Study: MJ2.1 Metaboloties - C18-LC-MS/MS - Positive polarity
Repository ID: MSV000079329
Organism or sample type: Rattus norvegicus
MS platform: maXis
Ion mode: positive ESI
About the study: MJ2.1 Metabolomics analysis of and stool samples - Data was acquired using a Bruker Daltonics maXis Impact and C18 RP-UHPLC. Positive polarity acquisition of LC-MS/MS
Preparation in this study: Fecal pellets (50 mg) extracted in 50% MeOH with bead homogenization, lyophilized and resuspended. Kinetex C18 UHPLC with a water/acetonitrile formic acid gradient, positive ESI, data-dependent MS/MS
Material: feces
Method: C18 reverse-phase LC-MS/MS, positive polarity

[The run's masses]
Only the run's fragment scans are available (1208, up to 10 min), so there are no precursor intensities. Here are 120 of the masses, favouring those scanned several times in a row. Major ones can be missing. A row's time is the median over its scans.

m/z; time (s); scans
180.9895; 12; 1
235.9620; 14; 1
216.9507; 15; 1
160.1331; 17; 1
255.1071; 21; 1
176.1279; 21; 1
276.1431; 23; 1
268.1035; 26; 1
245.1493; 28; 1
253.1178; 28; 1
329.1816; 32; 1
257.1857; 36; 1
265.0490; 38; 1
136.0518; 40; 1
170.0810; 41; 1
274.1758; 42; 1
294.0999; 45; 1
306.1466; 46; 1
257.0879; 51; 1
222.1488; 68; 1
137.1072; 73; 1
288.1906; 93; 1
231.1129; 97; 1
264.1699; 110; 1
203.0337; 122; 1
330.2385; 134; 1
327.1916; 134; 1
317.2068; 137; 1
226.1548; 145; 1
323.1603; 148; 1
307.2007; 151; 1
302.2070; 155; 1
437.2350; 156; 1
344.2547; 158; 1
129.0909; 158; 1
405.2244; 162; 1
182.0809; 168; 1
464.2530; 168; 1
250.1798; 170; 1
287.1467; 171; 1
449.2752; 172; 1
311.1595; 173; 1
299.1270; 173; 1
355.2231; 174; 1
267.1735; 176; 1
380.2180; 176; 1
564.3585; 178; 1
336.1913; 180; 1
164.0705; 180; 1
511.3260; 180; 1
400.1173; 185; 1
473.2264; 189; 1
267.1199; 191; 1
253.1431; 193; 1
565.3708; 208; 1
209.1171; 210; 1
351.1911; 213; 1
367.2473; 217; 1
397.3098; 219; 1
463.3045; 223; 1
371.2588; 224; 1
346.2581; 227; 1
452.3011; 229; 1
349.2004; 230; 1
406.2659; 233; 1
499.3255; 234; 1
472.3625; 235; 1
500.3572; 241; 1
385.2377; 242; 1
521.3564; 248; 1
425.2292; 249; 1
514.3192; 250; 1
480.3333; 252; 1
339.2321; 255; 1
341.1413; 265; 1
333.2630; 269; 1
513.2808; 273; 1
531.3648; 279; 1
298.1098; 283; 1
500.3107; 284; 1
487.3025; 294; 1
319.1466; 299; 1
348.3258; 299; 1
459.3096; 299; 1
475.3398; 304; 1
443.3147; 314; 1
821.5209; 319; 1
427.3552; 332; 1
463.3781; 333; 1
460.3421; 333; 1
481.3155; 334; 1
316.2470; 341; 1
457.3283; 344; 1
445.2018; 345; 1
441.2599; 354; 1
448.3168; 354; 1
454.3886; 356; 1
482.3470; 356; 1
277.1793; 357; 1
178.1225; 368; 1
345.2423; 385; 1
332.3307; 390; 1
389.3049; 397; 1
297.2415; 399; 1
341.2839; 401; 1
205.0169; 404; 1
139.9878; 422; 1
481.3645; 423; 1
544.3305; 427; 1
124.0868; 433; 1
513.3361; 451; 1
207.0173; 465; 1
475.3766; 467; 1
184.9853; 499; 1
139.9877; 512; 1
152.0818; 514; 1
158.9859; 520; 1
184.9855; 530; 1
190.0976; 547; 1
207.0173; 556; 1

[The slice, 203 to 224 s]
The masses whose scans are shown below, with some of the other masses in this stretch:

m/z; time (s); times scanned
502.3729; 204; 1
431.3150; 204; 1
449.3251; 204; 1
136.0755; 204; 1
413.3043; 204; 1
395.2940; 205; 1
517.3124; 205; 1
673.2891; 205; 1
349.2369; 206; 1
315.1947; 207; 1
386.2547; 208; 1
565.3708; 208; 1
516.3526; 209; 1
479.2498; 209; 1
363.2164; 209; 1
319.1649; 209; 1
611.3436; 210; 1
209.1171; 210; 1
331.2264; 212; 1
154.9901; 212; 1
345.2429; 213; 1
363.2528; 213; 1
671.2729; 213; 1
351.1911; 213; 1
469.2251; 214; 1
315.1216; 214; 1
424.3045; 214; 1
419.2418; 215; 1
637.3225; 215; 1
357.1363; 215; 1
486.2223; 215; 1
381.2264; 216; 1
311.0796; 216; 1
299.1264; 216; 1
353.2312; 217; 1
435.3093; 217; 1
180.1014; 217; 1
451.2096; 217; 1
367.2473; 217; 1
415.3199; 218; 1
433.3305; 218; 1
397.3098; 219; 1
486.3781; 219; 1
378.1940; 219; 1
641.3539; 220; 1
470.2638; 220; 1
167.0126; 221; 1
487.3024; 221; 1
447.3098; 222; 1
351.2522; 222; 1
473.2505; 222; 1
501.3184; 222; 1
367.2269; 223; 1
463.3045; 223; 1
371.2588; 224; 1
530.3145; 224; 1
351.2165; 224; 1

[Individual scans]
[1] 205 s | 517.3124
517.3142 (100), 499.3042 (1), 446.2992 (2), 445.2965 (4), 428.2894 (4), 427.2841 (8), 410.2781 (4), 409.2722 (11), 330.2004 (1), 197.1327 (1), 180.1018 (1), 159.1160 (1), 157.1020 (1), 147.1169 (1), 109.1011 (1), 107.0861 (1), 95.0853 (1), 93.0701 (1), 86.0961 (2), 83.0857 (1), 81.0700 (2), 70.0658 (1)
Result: Low-mass fragments fit 147.1169 C11H15+, 109.1011 C8H13+, 107.0861 C8H11+, 95.0853 C7H11+, 93.0701 C7H9+, 86.0961 C5H12N+, 83.0857 C6H11+, 81.0700 C6H9+. Often a marker: 86.0961 (leucine or isoleucine immonium); isomers are possible. No formula scored well. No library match.

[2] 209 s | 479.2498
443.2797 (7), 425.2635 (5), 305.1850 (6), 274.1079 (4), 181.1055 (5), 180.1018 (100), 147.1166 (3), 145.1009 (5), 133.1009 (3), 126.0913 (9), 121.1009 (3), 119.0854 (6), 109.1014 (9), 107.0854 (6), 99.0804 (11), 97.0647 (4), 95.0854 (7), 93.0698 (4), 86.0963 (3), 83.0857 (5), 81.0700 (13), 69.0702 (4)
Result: Low-mass fragments fit 126.0913 C7H12NO+, 119.0854 C9H11+, 109.1014 C8H13+, 107.0854 C8H11+, 99.0804 C6H11O+, 95.0854 C7H11+, 81.0700 C6H9+. Candidate ion formulas, none certain: C23H35N4O7+ 0.18. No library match.

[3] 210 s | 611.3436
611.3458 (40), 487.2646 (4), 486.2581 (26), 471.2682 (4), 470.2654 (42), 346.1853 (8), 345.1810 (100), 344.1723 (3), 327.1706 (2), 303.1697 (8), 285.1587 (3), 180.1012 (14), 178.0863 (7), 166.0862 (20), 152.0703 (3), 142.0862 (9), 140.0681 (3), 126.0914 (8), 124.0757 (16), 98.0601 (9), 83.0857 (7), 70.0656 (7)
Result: C33H47N4O7+; most likely C33H46N4O7 as [M+H]+. No structure assigned.
Ranked candidates for C33H46N4O7 [M+H]+:
  CCC1C(C=C2NC(Cc3[nH]c(CC4NC(=O)C(C(C)O)=C4C)c(C)c3CCC(=O)O)=C(CCC(=O)O)C2C)NC(=O)C1C: 0.09
  CCC1C(CC2=NC(Cc3[nH]c(CC4NC(=O)C(CCO)=C4C)c(C)c3CCC(=O)O)C(CCC(=O)O)=C2C)NC(=O)C1C (in silico): 0.07
  CCC1=C(C)C(Cc2[nH]c(Cc3[nH]c(CC4NC(=O)C(C)C4CCO)c(C)c3CCC(=O)O)c(CCC(=O)O)c2C)NC1=O (in silico): 0.04
  something else: 0.80
Peak formulas, by exact mass:
  70.0656 = C4H8N+
  83.0857 = C6H11+
  98.0601 = C5H8NO+
  124.0757 = C7H10NO+
  126.0914 = C7H12NO+
  142.0862 = C7H12NO2+
  166.0862 = C9H12NO2+
  178.0863 = C10H12NO2+
  180.1012 = C10H14NO2+
  303.1697 = C17H23N2O3+
  345.1810 = C19H25N2O4+
  470.2654 = C26H36N3O5+
  486.2581 = C26H36N3O6+
  611.3458 = precursor

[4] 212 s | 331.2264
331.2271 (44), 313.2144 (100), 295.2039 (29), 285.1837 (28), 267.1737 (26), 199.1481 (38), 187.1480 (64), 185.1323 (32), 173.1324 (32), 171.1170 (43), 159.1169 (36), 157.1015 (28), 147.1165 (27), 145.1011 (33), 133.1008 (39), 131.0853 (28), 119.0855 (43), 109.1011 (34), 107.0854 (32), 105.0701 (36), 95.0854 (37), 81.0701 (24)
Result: The ion is C21H31O3+.
Peak formulas, by exact mass:
  81.0701 = C6H9+
  95.0854 = C7H11+
  105.0701 = C8H9+
  107.0854 = C8H11+
  109.1011 = C8H13+
  119.0855 = C9H11+
  131.0853 = C10H11+
  133.1008 = C10H13+
  145.1011 = C11H13+
  147.1165 = C11H15+
  157.1015 = C12H13+
  159.1169 = C12H15+
  171.1170 = C13H15+
  173.1324 = C13H17+
  185.1323 = C14H17+
  187.1480 = C14H19+
  199.1481 = C15H19+
  267.1737 = C19H23O+
  285.1837 = C19H25O2+ (loss of C2H6O)
  331.2271 = precursor

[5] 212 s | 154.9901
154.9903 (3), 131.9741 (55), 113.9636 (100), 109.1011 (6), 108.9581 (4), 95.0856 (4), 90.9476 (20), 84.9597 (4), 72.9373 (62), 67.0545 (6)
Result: Likely inorganic or metal-containing ion.

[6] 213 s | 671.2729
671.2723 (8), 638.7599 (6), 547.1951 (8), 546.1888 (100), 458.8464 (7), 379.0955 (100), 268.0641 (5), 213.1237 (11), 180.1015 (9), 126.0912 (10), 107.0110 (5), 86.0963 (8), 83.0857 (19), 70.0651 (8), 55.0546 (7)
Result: Low-mass fragments fit 126.0912 C7H12NO+, 86.0963 C5H12N+, 83.0857 C6H11+, 70.0651 C4H8N+, 55.0546 C4H7+. No formula scored well. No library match.

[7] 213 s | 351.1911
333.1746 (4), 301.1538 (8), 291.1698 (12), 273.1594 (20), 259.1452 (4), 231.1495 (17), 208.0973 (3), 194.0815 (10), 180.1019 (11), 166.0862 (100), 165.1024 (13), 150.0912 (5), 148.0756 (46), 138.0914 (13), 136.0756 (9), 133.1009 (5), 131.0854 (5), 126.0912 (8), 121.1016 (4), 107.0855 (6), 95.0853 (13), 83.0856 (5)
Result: Ion formula probably C18H27N2O5+.
Peak formulas, by exact mass:
  83.0856 = C6H11+
  95.0853 = C7H11+
  107.0855 = C8H11+
  126.0912 = C7H12NO+
  131.0854 = C10H11+
  133.1009 = C10H13+
  136.0756 = C8H10NO+
  138.0914 = C8H12NO+
  148.0756 = C9H10NO+
  150.0912 = C9H12NO+
  165.1024 = C9H13N2O+
  166.0862 = C9H12NO2+
  180.1019 = C10H14NO2+
  194.0815 = C10H12NO3+
  231.1495 = C14H19N2O+
  273.1594 = C16H21N2O2+ (loss of C2H6O3)
  291.1698 = C16H23N2O3+ (loss of C2H4O2)
  301.1538 = C17H21N2O3+

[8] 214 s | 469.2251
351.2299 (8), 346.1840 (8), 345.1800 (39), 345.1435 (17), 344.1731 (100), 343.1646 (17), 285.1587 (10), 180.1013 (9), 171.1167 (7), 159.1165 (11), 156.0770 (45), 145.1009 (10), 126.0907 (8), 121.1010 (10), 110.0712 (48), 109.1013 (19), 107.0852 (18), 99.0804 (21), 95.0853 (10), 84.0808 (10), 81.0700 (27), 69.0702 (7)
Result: Low-mass fragments fit 171.1167 C13H15+, 159.1165 C12H15+, 156.0770 C6H10N3O2+, 145.1009 C11H13+, 121.1010 C9H13+, 110.0712 C5H8N3+, 109.1013 C8H13+, 107.0852 C8H11+, 99.0804 C6H11O+, 95.0853 C7H11+, 84.0808 C5H10N+, 81.0700 C6H9+, 69.0702 C5H9+. Often a marker: 110.0712 (histidine immonium); isomers are possible. No formula scored well. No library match.

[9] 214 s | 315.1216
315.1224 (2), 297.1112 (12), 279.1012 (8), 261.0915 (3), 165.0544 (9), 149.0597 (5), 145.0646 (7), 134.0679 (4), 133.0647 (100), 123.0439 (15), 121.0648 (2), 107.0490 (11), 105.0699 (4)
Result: C18H19O5+; most likely C18H18O5 as [M+H]+. No structure assigned.
Ranked candidates for C18H18O5 [M+H]+:
  5-Hydroxyenterolactone, O=C1OCC(Cc2cccc(O)c2)C1Cc1cc(O)cc(O)c1: 0.26
  4'-Hydroxyenterolactone, O=C1OCC(Cc2ccc(O)c(O)c2)C1Cc1cccc(O)c1: 0.10
  4-Hydroxyenterolactone, O=C1OCC(Cc2cccc(O)c2)C1Cc1ccc(O)c(O)c1: 0.08
  6'-Hydroxyenterolactone, O=C1OCC(Cc2cc(O)ccc2O)C1Cc1cccc(O)c1: 0.04
  6-Hydroxyenterolactone, O=C1OCC(Cc2cccc(O)c2)C1Cc1cc(O)ccc1O: 0.04
  something else: 0.48
Peak formulas, by exact mass:
  105.0699 = C8H9+
  107.0490 = C7H7O+
  123.0439 = C7H7O2+
  133.0647 = C9H9O+
  145.0646 = C10H9O+
  149.0597 = C9H9O2+
  165.0544 = C9H9O3+
  279.1012 = C18H15O3+ (loss of 2 H2O)
  297.1112 = C18H17O4+ (loss of H2O)
  315.1224 = precursor

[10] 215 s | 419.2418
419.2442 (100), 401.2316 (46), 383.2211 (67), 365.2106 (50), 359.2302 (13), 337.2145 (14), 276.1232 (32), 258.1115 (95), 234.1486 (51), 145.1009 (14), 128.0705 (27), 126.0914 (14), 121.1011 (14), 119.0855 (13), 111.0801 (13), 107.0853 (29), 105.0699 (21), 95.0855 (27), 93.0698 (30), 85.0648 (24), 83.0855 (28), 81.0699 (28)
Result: The ion is C24H35O6+.
Peak formulas, by exact mass:
  81.0699 = C6H9+
  83.0855 = C6H11+
  85.0648 = C5H9O+
  93.0698 = C7H9+
  95.0855 = C7H11+
  105.0699 = C8H9+
  107.0853 = C8H11+
  111.0801 = C7H11O+
  119.0855 = C9H11+
  121.1011 = C9H13+
  145.1009 = C11H13+
  365.2106 = C24H29O3+ (loss of 3 H2O)
  383.2211 = C24H31O4+ (loss of 2 H2O)
  401.2316 = C24H33O5+ (loss of H2O)
  419.2442 = precursor

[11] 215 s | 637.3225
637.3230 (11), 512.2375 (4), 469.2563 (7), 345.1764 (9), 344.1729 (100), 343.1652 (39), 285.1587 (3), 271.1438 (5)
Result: Ion formula probably C34H45N4O8+. This ion alone may not settle the call.
Peak formulas, by exact mass:
  271.1438 = C16H19N2O2+
  343.1652 = C19H23N2O4+
  344.1729 = C19H24N2O4+•
  637.3230 = precursor

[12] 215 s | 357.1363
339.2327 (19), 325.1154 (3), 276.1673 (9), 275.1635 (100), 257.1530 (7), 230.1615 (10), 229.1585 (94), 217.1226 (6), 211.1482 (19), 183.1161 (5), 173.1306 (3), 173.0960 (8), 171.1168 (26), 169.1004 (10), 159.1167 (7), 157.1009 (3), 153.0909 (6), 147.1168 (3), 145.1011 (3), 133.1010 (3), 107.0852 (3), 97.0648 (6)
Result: Ion formula probably C17H25O6S+. A better scan would help confirm this.
Peak formulas, by exact mass:
  97.0648 = C6H9O+
  153.0909 = C9H13O2+
  159.1167 = C12H15+
  169.1004 = C13H13+
  171.1168 = C13H15+
  173.0960 = C12H13O+
  183.1161 = C14H15+
  211.1482 = C16H19+
  217.1226 = C14H17O2+
  229.1585 = C16H21O+
  257.1530 = C17H21O2+
  275.1635 = C17H23O3+ (loss of H2O3S)

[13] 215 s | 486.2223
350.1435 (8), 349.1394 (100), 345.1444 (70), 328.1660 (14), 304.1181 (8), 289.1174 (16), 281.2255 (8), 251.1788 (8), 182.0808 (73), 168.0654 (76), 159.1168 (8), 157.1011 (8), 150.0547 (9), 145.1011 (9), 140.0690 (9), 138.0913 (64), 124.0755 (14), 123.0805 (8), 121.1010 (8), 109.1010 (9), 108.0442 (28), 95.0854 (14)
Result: Low-mass fragments fit 168.0654 C8H10NO3+, 159.1168 C12H15+, 157.1011 C12H13+, 145.1011 C11H13+, 138.0913 C8H12NO+, 124.0755 C7H10NO+, 123.0805 C8H11O+, 121.1010 C9H13+, 109.1010 C8H13+, 108.0442 C6H6NO+, 95.0854 C7H11+. Candidate ion formulas, none certain: C25H32N3O7+ 0.27. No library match.

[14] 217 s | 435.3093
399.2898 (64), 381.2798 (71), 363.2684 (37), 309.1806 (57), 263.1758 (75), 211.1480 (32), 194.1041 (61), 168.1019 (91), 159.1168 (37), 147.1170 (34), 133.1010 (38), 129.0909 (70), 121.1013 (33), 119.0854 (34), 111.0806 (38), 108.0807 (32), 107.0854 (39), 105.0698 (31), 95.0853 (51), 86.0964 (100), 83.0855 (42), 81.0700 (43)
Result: Losses from the precursor: 2 H2O to 399.2898. Low-mass fragments fit 159.1168 C12H15+, 147.1170 C11H15+, 133.1010 C10H13+, 129.0909 C7H13O2+, 121.1013 C9H13+, 119.0854 C9H11+, 111.0806 C7H11O+, 108.0807 C7H10N+, 107.0854 C8H11+, 105.0698 C8H9+, 95.0853 C7H11+, 86.0964 C5H12N+, 83.0855 C6H11+, 81.0700 C6H9+. Often a marker: 86.0964 (leucine or isoleucine immonium); isomers are possible. No formula scored well. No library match.

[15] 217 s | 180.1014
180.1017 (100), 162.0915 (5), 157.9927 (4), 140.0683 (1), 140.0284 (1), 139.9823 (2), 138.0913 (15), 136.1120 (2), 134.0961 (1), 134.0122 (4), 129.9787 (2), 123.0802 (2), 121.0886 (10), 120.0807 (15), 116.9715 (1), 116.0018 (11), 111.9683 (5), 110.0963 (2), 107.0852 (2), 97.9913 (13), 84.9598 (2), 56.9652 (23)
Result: The ion is C10H14NO2+.

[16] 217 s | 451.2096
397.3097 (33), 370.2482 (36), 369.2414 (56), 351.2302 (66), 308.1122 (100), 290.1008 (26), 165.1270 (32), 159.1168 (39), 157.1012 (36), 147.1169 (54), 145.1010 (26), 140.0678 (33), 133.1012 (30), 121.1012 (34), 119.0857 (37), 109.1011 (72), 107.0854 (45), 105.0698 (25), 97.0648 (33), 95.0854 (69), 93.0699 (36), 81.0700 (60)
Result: Low-mass fragments fit 165.1270 C11H17O+, 159.1168 C12H15+, 157.1012 C12H13+, 147.1169 C11H15+, 145.1010 C11H13+, 133.1012 C10H13+, 121.1012 C9H13+, 119.0857 C9H11+, 109.1011 C8H13+, 107.0854 C8H11+, 105.0698 C8H9+, 97.0648 C6H9O+, 95.0854 C7H11+, 93.0699 C7H9+, 81.0700 C6H9+. No formula scored well. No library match.

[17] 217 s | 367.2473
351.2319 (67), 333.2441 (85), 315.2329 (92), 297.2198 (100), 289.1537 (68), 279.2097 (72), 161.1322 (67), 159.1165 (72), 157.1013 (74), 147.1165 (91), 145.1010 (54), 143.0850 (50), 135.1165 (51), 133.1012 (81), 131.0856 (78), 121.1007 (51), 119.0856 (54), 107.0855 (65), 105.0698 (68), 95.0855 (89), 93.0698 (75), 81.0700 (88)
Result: C21H35O5+; most likely C21H34O5 as [M+H]+. No structure assigned.
Peak formulas, by exact mass:
  81.0700 = C6H9+
  93.0698 = C7H9+
  95.0855 = C7H11+
  105.0698 = C8H9+
  107.0855 = C8H11+
  119.0856 = C9H11+
  121.1007 = C9H13+
  131.0856 = C10H11+
  133.1012 = C10H13+
  135.1165 = C10H15+
  143.0850 = C11H11+
  145.1010 = C11H13+
  147.1165 = C11H15+
  157.1013 = C12H13+
  159.1165 = C12H15+
  161.1322 = C12H17+

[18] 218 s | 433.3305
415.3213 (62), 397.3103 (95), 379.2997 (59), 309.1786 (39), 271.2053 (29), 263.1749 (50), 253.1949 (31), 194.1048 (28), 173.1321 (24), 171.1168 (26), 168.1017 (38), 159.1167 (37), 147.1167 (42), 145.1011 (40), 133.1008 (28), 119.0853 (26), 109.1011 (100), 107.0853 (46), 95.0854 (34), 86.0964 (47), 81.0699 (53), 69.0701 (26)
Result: Losses from the precursor: H2O to 415.3213, 2 H2O to 397.3103, 3 H2O to 379.2997. Low-mass fragments fit 173.1321 C13H17+, 171.1168 C13H15+, 159.1167 C12H15+, 147.1167 C11H15+, 145.1011 C11H13+, 133.1008 C10H13+, 119.0853 C9H11+, 109.1011 C8H13+, 107.0853 C8H11+, 95.0854 C7H11+, 86.0964 C5H12N+, 81.0699 C6H9+, 69.0701 C5H9+. Often a marker: 86.0964 (leucine or isoleucine immonium); isomers are possible. No formula scored well. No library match.

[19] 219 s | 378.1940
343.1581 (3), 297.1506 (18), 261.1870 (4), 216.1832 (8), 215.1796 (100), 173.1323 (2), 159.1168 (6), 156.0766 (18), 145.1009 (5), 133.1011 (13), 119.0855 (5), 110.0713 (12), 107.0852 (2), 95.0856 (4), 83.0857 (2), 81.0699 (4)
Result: Low-mass fragments fit 159.1168 C12H15+, 156.0766 C6H10N3O2+, 133.1011 C10H13+, 110.0713 C5H8N3+. Candidate ion formulas, none certain: C20H29ClN3O2+ 0.14. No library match.

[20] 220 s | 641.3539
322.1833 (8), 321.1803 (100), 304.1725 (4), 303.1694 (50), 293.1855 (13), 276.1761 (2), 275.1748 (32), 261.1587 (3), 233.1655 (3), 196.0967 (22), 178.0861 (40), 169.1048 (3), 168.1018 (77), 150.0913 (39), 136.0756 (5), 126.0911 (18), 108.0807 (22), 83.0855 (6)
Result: The ion at 321.1803 would be the monomer if this is a proton-bound dimer. Low-mass fragments fit 150.0913 C9H12NO+, 126.0911 C7H12NO+, 108.0807 C7H10N+, 83.0855 C6H11+. Candidate ion formulas, none certain: C34H49N4O8+ 0.09. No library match.

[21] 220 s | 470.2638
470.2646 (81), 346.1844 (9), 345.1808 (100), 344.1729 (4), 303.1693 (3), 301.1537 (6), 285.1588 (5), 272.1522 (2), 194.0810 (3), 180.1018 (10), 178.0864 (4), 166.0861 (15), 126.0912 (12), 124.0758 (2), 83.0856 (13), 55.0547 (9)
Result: Ion formula probably C26H36N3O5+. May be an in-source fragment.
Peak formulas, by exact mass:
  55.0547 = C4H7+
  83.0856 = C6H11+
  126.0912 = C7H12NO+
  166.0861 = C9H12NO2+
  180.1018 = C10H14NO2+
  285.1588 = C17H21N2O2+
  301.1537 = C17H21N2O3+
  345.1808 = C19H25N2O4+
  470.2646 = precursor

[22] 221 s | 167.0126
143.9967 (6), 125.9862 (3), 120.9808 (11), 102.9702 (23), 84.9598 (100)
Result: Likely inorganic or metal-containing ion.

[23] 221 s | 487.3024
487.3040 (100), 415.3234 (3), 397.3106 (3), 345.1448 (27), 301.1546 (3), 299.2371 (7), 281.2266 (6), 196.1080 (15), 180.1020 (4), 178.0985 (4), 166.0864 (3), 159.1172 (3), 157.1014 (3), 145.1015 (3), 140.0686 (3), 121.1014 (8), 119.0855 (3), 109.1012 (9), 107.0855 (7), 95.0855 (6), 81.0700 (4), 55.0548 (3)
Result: The ion is C25H39N6O4+. A better scan would help confirm this.
Peak formulas, by exact mass:
  55.0548 = C4H7+
  81.0700 = C6H9+
  95.0855 = C7H11+
  107.0855 = C8H11+
  109.1012 = C8H13+
  119.0855 = C9H11+
  121.1014 = C9H13+
  140.0686 = C5H8N4O+•
  145.1015 = C11H13+
  157.1014 = C12H13+
  159.1172 = C12H15+
  166.0864 = C9H12NO2+
  178.0985 = C11H14O2+•
  180.1020 = C10H14NO2+
  196.1080 = C9H14N3O2+
  281.2266 = C21H29+
  299.2371 = C21H31O+
  301.1546 = C17H21N2O3+
  487.3040 = precursor

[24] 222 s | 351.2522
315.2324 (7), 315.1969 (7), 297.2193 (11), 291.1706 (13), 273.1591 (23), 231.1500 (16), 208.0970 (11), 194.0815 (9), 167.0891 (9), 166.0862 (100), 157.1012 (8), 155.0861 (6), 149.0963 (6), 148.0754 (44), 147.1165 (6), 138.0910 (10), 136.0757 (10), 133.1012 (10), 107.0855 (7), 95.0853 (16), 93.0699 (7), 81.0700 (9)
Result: The ion is C21H35O4+. A better scan would help confirm this. Much of the strong signal is not assigned to this ion.

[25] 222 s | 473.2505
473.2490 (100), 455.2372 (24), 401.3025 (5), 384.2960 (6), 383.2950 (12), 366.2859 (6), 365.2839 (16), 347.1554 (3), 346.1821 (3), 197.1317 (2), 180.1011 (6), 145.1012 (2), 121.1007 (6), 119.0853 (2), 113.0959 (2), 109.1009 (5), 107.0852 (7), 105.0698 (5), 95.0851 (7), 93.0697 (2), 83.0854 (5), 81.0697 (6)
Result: C25H38NaO7+; most likely C25H38O7 as [M+Na]+. No structure assigned.

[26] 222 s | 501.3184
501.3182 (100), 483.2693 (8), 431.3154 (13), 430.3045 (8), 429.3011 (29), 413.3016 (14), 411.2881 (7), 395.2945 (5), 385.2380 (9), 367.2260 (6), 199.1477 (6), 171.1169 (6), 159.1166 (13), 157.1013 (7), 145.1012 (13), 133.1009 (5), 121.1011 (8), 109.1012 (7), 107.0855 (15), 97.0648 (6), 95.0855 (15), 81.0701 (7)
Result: Ion formula probably C28H46NaO6+. This ion alone may not settle the call.
Peak formulas, by exact mass:
  81.0701 = C6H9+
  95.0855 = C7H11+
  97.0648 = C6H9O+
  107.0855 = C8H11+
  109.1012 = C8H13+
  121.1011 = C9H13+
  133.1009 = C10H13+
  145.1012 = C11H13+
  157.1013 = C12H13+
  159.1166 = C12H15+
  171.1169 = C13H15+
  199.1477 = C15H19+
  395.2945 = C27H39O2+
  413.3016 = C25H42NaO3+ (loss of C3H4O3)
  429.3011 = C27H41O4+
  431.3154 = C27H43O4+ (loss of CH3NaO2)
  501.3182 = precursor

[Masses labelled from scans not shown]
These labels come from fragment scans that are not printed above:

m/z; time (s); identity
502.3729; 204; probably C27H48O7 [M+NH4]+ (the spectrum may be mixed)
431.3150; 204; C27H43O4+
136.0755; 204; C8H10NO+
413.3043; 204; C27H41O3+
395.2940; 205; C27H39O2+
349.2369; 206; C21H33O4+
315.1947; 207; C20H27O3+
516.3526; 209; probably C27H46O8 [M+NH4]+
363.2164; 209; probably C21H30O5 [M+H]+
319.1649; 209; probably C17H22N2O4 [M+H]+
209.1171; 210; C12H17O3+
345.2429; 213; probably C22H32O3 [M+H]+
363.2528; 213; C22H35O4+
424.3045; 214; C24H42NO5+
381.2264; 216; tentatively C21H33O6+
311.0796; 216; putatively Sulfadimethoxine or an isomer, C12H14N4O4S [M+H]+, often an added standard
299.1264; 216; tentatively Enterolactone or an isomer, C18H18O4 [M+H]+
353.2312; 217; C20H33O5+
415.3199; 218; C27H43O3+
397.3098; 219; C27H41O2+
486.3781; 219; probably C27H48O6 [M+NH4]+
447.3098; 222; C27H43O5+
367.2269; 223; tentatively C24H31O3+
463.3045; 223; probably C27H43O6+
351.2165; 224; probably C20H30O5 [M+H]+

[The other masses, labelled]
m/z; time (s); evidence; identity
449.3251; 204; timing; probably [M+H-2H2O]+ of the molecule that gives 502.3729 (C27H48O7)
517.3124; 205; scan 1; unknown
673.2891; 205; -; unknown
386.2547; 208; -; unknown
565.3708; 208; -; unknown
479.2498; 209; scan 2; unknown
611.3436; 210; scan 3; probably C33H46N4O7 [M+H]+
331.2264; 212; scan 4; C21H31O3+
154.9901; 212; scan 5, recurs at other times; probably an inorganic or metal-containing ion (perhaps background, or a peak's tail)
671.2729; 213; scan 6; unknown
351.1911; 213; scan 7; tentatively C18H27N2O5+
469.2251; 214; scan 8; unknown
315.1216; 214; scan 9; probably C18H18O5 [M+H]+
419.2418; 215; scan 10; C24H35O6+
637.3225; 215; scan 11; tentatively C34H45N4O8+
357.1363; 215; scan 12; tentatively C17H25O6S+
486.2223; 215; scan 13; unknown
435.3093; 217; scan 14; unknown
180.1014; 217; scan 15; probably C10H14NO2+
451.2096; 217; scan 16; unknown
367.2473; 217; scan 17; probably C21H34O5 [M+H]+
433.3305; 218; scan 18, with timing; probably [M+H-2H2O]+ of the molecule that gives 486.3781 (C27H48O6)
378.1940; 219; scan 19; unknown
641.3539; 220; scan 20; unknown
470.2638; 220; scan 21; tentatively C26H36N3O5+
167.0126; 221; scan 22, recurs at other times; probably an inorganic or metal-containing ion (perhaps background, or a peak's tail)
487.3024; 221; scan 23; probably C25H39N6O4+
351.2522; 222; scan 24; probably C21H35O4+ (the spectrum may be mixed)
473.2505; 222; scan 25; probably C25H38O7 [M+Na]+
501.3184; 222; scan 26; tentatively C28H46NaO6+
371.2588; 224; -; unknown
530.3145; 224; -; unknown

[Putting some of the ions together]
- At 204 s, 2 masses probably come from one molecule, C27H48O7: 502.3729 [M+NH4]+ and 449.3251 [M+H-2H2O]+.
- At 219 s, 2 masses probably come from one molecule, C27H48O6: 486.3781 [M+NH4]+ and 433.3305 [M+H-2H2O]+.